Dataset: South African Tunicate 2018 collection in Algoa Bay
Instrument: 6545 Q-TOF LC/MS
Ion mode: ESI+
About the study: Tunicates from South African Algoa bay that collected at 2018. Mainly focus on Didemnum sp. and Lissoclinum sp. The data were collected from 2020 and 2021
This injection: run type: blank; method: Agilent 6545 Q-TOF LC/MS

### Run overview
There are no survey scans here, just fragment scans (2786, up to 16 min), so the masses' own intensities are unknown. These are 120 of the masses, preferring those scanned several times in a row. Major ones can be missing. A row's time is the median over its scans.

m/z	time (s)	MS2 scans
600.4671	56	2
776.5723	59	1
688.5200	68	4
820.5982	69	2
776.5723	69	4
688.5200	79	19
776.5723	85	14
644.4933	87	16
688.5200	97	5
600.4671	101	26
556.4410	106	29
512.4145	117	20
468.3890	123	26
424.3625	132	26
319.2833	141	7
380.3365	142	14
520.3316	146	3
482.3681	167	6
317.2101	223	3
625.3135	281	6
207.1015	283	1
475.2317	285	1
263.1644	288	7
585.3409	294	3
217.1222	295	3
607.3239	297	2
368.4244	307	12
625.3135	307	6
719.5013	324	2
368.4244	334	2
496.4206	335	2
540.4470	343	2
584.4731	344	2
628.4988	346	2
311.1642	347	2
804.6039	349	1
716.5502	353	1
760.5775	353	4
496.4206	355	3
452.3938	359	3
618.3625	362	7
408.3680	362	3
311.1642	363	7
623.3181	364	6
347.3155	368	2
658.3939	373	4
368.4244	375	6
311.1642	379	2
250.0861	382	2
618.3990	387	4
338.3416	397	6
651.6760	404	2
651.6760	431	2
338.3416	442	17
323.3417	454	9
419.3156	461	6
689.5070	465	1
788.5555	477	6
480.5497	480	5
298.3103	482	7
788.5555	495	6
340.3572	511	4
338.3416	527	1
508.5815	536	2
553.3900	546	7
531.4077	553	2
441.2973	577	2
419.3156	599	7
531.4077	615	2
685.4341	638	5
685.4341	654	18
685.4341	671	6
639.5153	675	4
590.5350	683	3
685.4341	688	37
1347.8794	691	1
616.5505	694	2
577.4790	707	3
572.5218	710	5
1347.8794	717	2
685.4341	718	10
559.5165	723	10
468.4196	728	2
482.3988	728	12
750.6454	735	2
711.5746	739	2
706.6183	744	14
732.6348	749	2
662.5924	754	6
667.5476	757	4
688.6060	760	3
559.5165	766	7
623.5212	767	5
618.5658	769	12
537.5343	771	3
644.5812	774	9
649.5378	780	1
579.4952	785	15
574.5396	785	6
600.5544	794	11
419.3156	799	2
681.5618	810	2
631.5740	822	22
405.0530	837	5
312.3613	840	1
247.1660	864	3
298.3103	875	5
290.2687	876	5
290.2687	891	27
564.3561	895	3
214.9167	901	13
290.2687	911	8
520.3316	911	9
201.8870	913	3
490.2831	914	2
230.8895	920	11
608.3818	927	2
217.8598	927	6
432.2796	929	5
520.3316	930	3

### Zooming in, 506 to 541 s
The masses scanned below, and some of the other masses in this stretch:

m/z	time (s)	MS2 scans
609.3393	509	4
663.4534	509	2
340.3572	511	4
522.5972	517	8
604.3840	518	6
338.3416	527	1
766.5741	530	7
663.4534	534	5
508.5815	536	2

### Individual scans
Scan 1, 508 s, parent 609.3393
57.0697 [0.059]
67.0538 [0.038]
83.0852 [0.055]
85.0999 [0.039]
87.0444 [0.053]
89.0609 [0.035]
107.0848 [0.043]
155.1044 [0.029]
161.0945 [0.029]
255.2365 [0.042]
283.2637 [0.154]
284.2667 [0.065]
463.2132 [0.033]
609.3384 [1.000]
Best ion formula, uncertain: C34H50NaO8+.
Fragment ions:
- 57.0697 C4H9+
- 67.0538 C5H7+
- 83.0852 C6H11+
- 87.0444 C4H7O2+
- 107.0848 C8H11+
- 155.1044 C7H16NaO2+
- 161.0945 C9H14NaO+
- 283.2637 C18H35O2+
- 609.3384 precursor

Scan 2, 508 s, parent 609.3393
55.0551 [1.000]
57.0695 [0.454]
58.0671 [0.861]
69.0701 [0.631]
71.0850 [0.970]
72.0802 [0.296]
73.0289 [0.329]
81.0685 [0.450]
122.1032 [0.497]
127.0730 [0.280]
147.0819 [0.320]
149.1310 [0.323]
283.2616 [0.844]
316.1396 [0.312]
Best ion formula, uncertain: C34H50NaO8+. This scan alone may not settle the call.
Fragment ions:
- 55.0551 C4H7+
- 57.0695 C4H9+
- 69.0701 C5H9+
- 71.0850 C5H11+
- 73.0289 C3H5O2+
- 127.0730 C5H12NaO2+
- 283.2616 C18H35O2+

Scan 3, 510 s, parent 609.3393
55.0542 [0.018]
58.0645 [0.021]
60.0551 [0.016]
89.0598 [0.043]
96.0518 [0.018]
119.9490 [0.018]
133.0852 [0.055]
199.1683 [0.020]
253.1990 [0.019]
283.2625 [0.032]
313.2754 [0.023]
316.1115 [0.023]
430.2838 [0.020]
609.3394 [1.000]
Best ion formula, uncertain: C34H50NaO8+. This scan alone may not settle the call.
Fragment ions:
- 55.0542 C4H7+
- 199.1683 C12H23O2+
- 283.2625 C18H35O2+
- 430.2838 C28H39NaO2+•
- 609.3394 precursor

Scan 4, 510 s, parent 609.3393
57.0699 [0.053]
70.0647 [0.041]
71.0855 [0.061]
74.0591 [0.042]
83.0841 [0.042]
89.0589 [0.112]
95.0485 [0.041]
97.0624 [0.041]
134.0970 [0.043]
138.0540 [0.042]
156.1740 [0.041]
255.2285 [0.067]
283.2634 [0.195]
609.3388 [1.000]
Fragments with one fitting formula: 156.1740 C10H22N+, 134.0970 C9H12N+, 89.0589 C4H9O2+, 74.0591 C3H8NO+, 71.0855 C5H11+, 70.0647 C4H8N+, 57.0699 C4H9+. Commonly read as 89.0589 (polyethylene glycol unit), 70.0647 (proline immonium), though other structures fit. Formula: undetermined. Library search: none.

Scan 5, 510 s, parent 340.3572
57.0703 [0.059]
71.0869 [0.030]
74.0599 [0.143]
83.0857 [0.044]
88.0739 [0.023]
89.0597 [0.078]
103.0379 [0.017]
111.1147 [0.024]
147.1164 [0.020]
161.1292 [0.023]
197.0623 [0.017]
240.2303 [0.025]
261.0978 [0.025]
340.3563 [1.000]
Ion C22H46NO+, likely [M+H]+ of C22H45NO; structure open.

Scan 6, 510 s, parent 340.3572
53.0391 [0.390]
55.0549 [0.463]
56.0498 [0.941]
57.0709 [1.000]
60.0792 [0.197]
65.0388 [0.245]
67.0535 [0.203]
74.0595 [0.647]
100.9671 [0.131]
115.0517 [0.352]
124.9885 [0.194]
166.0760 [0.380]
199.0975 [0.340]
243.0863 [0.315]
Best ion formula, uncertain: C22H46NO+. This scan alone may not settle the call.

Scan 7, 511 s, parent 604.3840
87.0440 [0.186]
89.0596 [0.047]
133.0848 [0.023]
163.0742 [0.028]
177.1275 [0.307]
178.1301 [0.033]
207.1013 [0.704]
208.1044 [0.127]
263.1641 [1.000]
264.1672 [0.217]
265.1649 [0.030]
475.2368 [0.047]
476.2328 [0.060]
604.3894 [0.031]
Likely Cc1cc(CCC(=O)OCCOCCOCCOC(=O)CCc2cc(C)c(O)c(C(C)(C)C)c2)cc(C(C)(C)C)c1O (C34H50O8, [M+NH4]+). Class: Benzene and substituted derivatives.
Candidates for C34H50O8 [M+NH4]+, with the chance of each:
- Cc1cc(CCC(=O)OCCOCCOCCOC(=O)CCc2cc(C)c(O)c(C(C)(C)C)c2)cc(C(C)(C)C)c1O (73%)
- Cc1cc(O)c(C(C)(C)C)cc1CCC(=O)OCCOCCOCCOC(=O)CCc1cc(C(C)(C)C)c(O)cc1C (5%)
- none of these (22%)
Fragment ions:
- 87.0440 C4H7O2+
- 177.1275 C12H17O+ from *Cc1cc(C)c(O)c(C(C)(C)C)c1
- 207.1013 C12H15O3+
- 263.1641 C16H23O3+ from *CCOC(=O)CCc1cc(C)c(O)c(C(C)(C)C)c1
- 604.3894 precursor

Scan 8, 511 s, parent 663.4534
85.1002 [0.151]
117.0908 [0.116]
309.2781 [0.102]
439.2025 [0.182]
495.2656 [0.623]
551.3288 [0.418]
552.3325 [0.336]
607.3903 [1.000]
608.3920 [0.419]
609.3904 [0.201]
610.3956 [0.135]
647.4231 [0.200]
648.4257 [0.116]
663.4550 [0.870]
Likely Tris(2,4-di-tert-butylphenyl)phosphate, CC(C)(C)c1ccc(OP(=O)(Oc2ccc(C(C)(C)C)cc2C(C)(C)C)Oc2ccc(C(C)(C)C)cc2C(C)(C)C)c(C(C)(C)C)c1 (C42H63O4P, [M+H]+). Class: Organic phosphoric acids and derivatives.
Candidates for C42H63O4P [M+H]+, with the chance of each:
- Tris(2,4-di-tert-butylphenyl)phosphate, CC(C)(C)c1ccc(OP(=O)(Oc2ccc(C(C)(C)C)cc2C(C)(C)C)Oc2ccc(C(C)(C)C)cc2C(C)(C)C)c(C(C)(C)C)c1 (82%)
- none of these (18%)
Fragment ions:
- 85.1002 C6H13+
- 439.2025 C26H32O4P+
- 495.2656 C30H40O4P+
- 551.3288 C34H48O4P+
- 607.3903 C38H56O4P+ loss of C4H8
- 647.4231 C41H60O4P+ loss of CH4
- 663.4550 precursor

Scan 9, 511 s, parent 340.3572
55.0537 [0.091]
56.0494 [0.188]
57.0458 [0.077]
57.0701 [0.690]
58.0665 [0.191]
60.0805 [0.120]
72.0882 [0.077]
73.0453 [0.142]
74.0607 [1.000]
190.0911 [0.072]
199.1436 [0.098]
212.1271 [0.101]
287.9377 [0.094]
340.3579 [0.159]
Best ion formula, uncertain: C22H46NO+.
Fragment ions:
- 55.0537 C4H7+
- 56.0494 C3H6N+
- 57.0701 C4H9+
- 60.0805 C3H10N+
- 74.0607 C3H8NO+
- 340.3579 precursor

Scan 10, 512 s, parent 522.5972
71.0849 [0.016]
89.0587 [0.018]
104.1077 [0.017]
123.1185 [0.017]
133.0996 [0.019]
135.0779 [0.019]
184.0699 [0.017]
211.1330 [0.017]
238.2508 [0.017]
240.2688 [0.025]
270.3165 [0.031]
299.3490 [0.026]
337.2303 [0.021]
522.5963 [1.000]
Fragments with one fitting formula: 104.1077 C5H14NO+, 71.0849 C5H11+. Commonly read as 104.1077 (choline), though other structures fit. Formula: undetermined. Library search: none.

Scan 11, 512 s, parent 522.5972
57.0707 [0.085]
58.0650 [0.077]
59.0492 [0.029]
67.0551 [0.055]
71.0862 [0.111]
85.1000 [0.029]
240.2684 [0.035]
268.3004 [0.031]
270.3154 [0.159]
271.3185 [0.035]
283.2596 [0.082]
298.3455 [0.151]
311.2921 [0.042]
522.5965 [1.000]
Ion formula C36H76N+; adduct and structure open. Class: Organonitrogen compounds.
Fragment ions:
- 57.0707 C4H9+
- 58.0650 C3H8N+
- 71.0862 C5H11+
- 240.2684 C16H34N+
- 268.3004 C18H38N+
- 270.3154 C18H40N+
- 298.3455 C20H44N+
- 522.5965 precursor

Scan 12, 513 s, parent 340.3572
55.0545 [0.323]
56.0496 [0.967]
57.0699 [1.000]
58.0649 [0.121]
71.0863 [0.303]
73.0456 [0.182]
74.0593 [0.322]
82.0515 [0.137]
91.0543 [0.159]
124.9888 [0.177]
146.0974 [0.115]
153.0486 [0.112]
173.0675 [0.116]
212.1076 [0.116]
Best ion formula, uncertain: C22H46NO+.
Candidates for C22H45NO [M+H]+, with the chance of each:
- Docosanamide, CCCCCCCCCCCCCCCCCCCCCC(N)=O (17%)
- none of these (83%)
Fragment ions:
- 55.0545 C4H7+
- 56.0496 C3H6N+
- 57.0699 C4H9+
- 58.0649 C3H8N+
- 71.0863 C5H11+
- 74.0593 C3H8NO+

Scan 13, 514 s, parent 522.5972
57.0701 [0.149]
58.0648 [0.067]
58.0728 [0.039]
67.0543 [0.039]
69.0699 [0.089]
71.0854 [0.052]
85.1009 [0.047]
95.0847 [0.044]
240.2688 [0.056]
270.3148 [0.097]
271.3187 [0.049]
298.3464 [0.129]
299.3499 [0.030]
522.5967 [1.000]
Ion formula C36H76N+; adduct and structure open. Class: Organonitrogen compounds.
Fragment ions:
- 57.0701 C4H9+
- 58.0648 C3H8N+
- 69.0699 C5H9+
- 71.0854 C5H11+
- 85.1009 C6H13+
- 240.2688 C16H34N+
- 270.3148 C18H40N+
- 298.3464 C20H44N+
- 522.5967 precursor

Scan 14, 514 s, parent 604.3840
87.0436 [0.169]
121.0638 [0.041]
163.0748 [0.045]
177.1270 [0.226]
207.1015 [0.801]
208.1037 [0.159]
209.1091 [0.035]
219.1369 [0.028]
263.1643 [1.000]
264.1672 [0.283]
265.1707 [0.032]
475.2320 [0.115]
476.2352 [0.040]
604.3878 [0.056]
Likely Cc1cc(CCC(=O)OCCOCCOCCOC(=O)CCc2cc(C)c(O)c(C(C)(C)C)c2)cc(C(C)(C)C)c1O (C34H50O8, [M+NH4]+). Class: Benzene and substituted derivatives.
Candidates for C34H50O8 [M+NH4]+, with the chance of each:
- Cc1cc(CCC(=O)OCCOCCOCCOC(=O)CCc2cc(C)c(O)c(C(C)(C)C)c2)cc(C(C)(C)C)c1O (74%)
- Cc1cc(O)c(C(C)(C)C)cc1CCC(=O)OCCOCCOCCOC(=O)CCc1cc(C(C)(C)C)c(O)cc1C (5%)
- none of these (21%)
Fragment ions:
- 87.0436 C4H7O2+
- 121.0638 C8H9O+
- 163.0748 C10H11O2+
- 177.1270 C12H17O+ from *Cc1cc(C)c(O)c(C(C)(C)C)c1
- 207.1015 C12H15O3+
- 263.1643 C16H23O3+ from *CCOC(=O)CCc1cc(C)c(O)c(C(C)(C)C)c1
- 475.2320 C26H35O8+
- 604.3878 precursor

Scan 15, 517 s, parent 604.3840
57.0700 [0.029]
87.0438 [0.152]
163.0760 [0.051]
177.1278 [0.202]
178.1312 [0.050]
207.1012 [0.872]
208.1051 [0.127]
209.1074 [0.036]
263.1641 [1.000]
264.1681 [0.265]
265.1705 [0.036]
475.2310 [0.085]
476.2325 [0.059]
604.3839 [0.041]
Likely Cc1cc(CCC(=O)OCCOCCOCCOC(=O)CCc2cc(C)c(O)c(C(C)(C)C)c2)cc(C(C)(C)C)c1O (C34H50O8, [M+NH4]+). Class: Benzene and substituted derivatives.
Candidates for C34H50O8 [M+NH4]+, with the chance of each:
- Cc1cc(CCC(=O)OCCOCCOCCOC(=O)CCc2cc(C)c(O)c(C(C)(C)C)c2)cc(C(C)(C)C)c1O (73%)
- Cc1cc(O)c(C(C)(C)C)cc1CCC(=O)OCCOCCOCCOC(=O)CCc1cc(C(C)(C)C)c(O)cc1C (5%)
- none of these (22%)
Fragment ions:
- 87.0438 C4H7O2+
- 163.0760 C10H11O2+
- 177.1278 C12H17O+ from *Cc1cc(C)c(O)c(C(C)(C)C)c1
- 207.1012 C12H15O3+
- 263.1641 C16H23O3+ from *CCOC(=O)CCc1cc(C)c(O)c(C(C)(C)C)c1
- 475.2310 C26H35O8+
- 604.3839 precursor

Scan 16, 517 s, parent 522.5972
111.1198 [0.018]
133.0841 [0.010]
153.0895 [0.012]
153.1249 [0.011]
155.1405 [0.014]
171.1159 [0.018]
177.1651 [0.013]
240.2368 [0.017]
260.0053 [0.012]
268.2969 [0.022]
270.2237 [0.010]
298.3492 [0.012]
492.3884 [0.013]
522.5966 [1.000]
Best ion formula, uncertain: C36H76N+.

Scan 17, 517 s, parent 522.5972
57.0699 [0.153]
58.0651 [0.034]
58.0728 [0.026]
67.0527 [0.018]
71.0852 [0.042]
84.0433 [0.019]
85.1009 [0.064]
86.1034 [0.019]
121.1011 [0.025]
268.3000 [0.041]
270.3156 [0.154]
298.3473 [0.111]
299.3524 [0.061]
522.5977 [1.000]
Ion formula C36H76N+; adduct and structure open. Class: Organonitrogen compounds.
Fragment ions:
- 57.0699 C4H9+
- 58.0651 C3H8N+
- 71.0852 C5H11+
- 85.1009 C6H13+
- 268.3000 C18H38N+
- 270.3156 C18H40N+
- 298.3473 C20H44N+
- 522.5977 precursor

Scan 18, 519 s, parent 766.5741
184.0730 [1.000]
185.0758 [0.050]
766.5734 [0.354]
Ion formula C44H81NO7P+; adduct and structure open. Class: Glycerophospholipids.
Fragment ions:
- 184.0730 C5H15NO4P+
- 766.5734 precursor

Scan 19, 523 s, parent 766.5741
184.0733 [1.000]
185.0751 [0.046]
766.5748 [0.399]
Lipid: PC O-36:5 (C44H80NO7P, [M+H]+).
Fragment ions:
- 184.0733 C5H15NO4P+
- 766.5748 precursor

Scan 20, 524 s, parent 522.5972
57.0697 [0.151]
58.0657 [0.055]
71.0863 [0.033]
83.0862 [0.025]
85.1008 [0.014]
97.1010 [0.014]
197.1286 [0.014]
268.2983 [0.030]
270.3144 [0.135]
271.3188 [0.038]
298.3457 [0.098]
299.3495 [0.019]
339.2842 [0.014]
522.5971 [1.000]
Ion formula C36H76N+; adduct and structure open. Class: Organonitrogen compounds.
Fragment ions:
- 57.0697 C4H9+
- 58.0657 C3H8N+
- 71.0863 C5H11+
- 83.0862 C6H11+
- 85.1008 C6H13+
- 97.1010 C7H13+
- 268.2983 C18H38N+
- 270.3144 C18H40N+
- 298.3457 C20H44N+
- 522.5971 precursor

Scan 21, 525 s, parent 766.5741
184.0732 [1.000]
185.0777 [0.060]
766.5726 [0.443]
Level 3: PC O-36:5 | C44H80NO7P | [M+H]+.
Fragment ions:
- 184.0732 C5H15NO4P+
- 766.5726 precursor

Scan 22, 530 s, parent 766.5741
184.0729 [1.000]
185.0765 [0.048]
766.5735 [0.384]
[M+H]+ of PC O-36:5, C44H80NO7P (rule-based lipid annotation). Only the total of carbons and double bonds is known.
Fragment ions:
- 184.0729 C5H15NO4P+
- 766.5735 precursor

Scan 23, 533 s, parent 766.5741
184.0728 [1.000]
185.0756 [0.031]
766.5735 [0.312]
Level 3: PC O-36:5 | C44H80NO7P | [M+H]+.
Fragment ions:
- 184.0728 C5H15NO4P+
- 766.5735 precursor

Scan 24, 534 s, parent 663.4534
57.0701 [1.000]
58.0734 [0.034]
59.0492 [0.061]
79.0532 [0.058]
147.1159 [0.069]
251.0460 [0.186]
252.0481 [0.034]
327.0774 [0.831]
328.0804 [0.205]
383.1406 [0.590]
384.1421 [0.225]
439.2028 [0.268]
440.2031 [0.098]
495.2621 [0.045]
Ion C42H64O4P+, likely [M+H]+ of C42H63O4P; structure open. Class: Organic phosphoric acids and derivatives.
Candidates for C42H63O4P [M+H]+, with the chance of each:
- Tris(2,4-di-tert-butylphenyl)phosphate, CC(C)(C)c1ccc(OP(=O)(Oc2ccc(C(C)(C)C)cc2C(C)(C)C)Oc2ccc(C(C)(C)C)cc2C(C)(C)C)c(C(C)(C)C)c1 (46%)
- tris[2-(2,4,4-trimethylpentan-2-yl)phenyl] phosphate, CC(C)(C)CC(C)(C)c1ccccc1OP(=O)(Oc1ccccc1C(C)(C)CC(C)(C)C)Oc1ccccc1C(C)(C)CC(C)(C)C (5%)
- none of these (49%)
Fragment ions:
- 57.0701 C4H9+
- 59.0492 C3H7O+
- 79.0532 C6H7+
- 147.1159 C11H15+
- 251.0460 C12H12O4P+
- 327.0774 C18H16O4P+
- 383.1406 C22H24O4P+
- 439.2028 C26H32O4P+

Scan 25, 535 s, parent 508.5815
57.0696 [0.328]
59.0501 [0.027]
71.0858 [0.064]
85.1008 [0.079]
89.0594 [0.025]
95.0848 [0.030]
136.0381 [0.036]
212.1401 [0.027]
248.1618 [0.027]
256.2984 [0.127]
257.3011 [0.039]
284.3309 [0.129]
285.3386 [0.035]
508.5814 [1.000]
Ion formula C35H74N+; adduct and structure open.
Fragment ions:
- 57.0696 C4H9+
- 71.0858 C5H11+
- 85.1008 C6H13+
- 256.2984 C17H38N+
- 284.3309 C19H42N+
- 508.5814 precursor

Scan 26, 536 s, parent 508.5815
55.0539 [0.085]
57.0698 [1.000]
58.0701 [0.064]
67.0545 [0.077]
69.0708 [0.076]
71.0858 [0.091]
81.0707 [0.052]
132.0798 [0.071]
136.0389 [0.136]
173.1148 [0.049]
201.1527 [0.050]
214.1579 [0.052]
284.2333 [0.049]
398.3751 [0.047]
Best ion formula, uncertain: C35H74N+. Class: Organonitrogen compounds.
Fragment ions:
- 55.0539 C4H7+
- 57.0698 C4H9+
- 69.0708 C5H9+
- 71.0858 C5H11+

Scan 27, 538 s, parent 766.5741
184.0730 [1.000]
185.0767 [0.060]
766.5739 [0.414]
Lipid: PC O-36:5 (C44H80NO7P, [M+H]+).
Fragment ions:
- 184.0730 C5H15NO4P+
- 766.5739 precursor

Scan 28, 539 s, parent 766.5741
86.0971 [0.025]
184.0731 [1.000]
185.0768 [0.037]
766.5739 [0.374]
ether phosphatidylcholine; PC O-36:5; C44H80NO7P; [M+H]+.
Fragment ions:
- 184.0731 C5H15NO4P+
- 766.5739 precursor

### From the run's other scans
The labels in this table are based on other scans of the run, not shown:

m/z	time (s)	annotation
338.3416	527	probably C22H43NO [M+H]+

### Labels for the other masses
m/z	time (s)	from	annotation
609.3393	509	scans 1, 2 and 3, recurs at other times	tentatively C34H50NaO8+ (perhaps background, or a peak's tail)
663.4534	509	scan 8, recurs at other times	likely Tris(2,4-di-tert-butylphenyl)phosphate, C42H63O4P [M+H]+, usually a lab contaminant (perhaps background, or a peak's tail)
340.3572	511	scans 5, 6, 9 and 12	probably C22H45NO [M+H]+
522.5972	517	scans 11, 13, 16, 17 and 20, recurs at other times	C36H76N+ (perhaps background, or a peak's tail)
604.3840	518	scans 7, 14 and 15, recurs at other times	likely Cc1cc(CCC(=O)OCCOCCOCCOC(=O)CCc2cc(C)c(O)c(C(C)(C)C)c2)cc(C(C)(C)C)c1O, C34H50O8 [M+NH4]+, usually a lab contaminant (perhaps background, or a peak's tail)
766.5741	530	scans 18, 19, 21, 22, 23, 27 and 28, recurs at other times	PC O-36:5, C44H80NO7P [M+H]+ (perhaps background, or a peak's tail)
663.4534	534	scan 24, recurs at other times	probably C42H63O4P [M+H]+ (perhaps background, or a peak's tail)
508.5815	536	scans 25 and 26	C35H74N+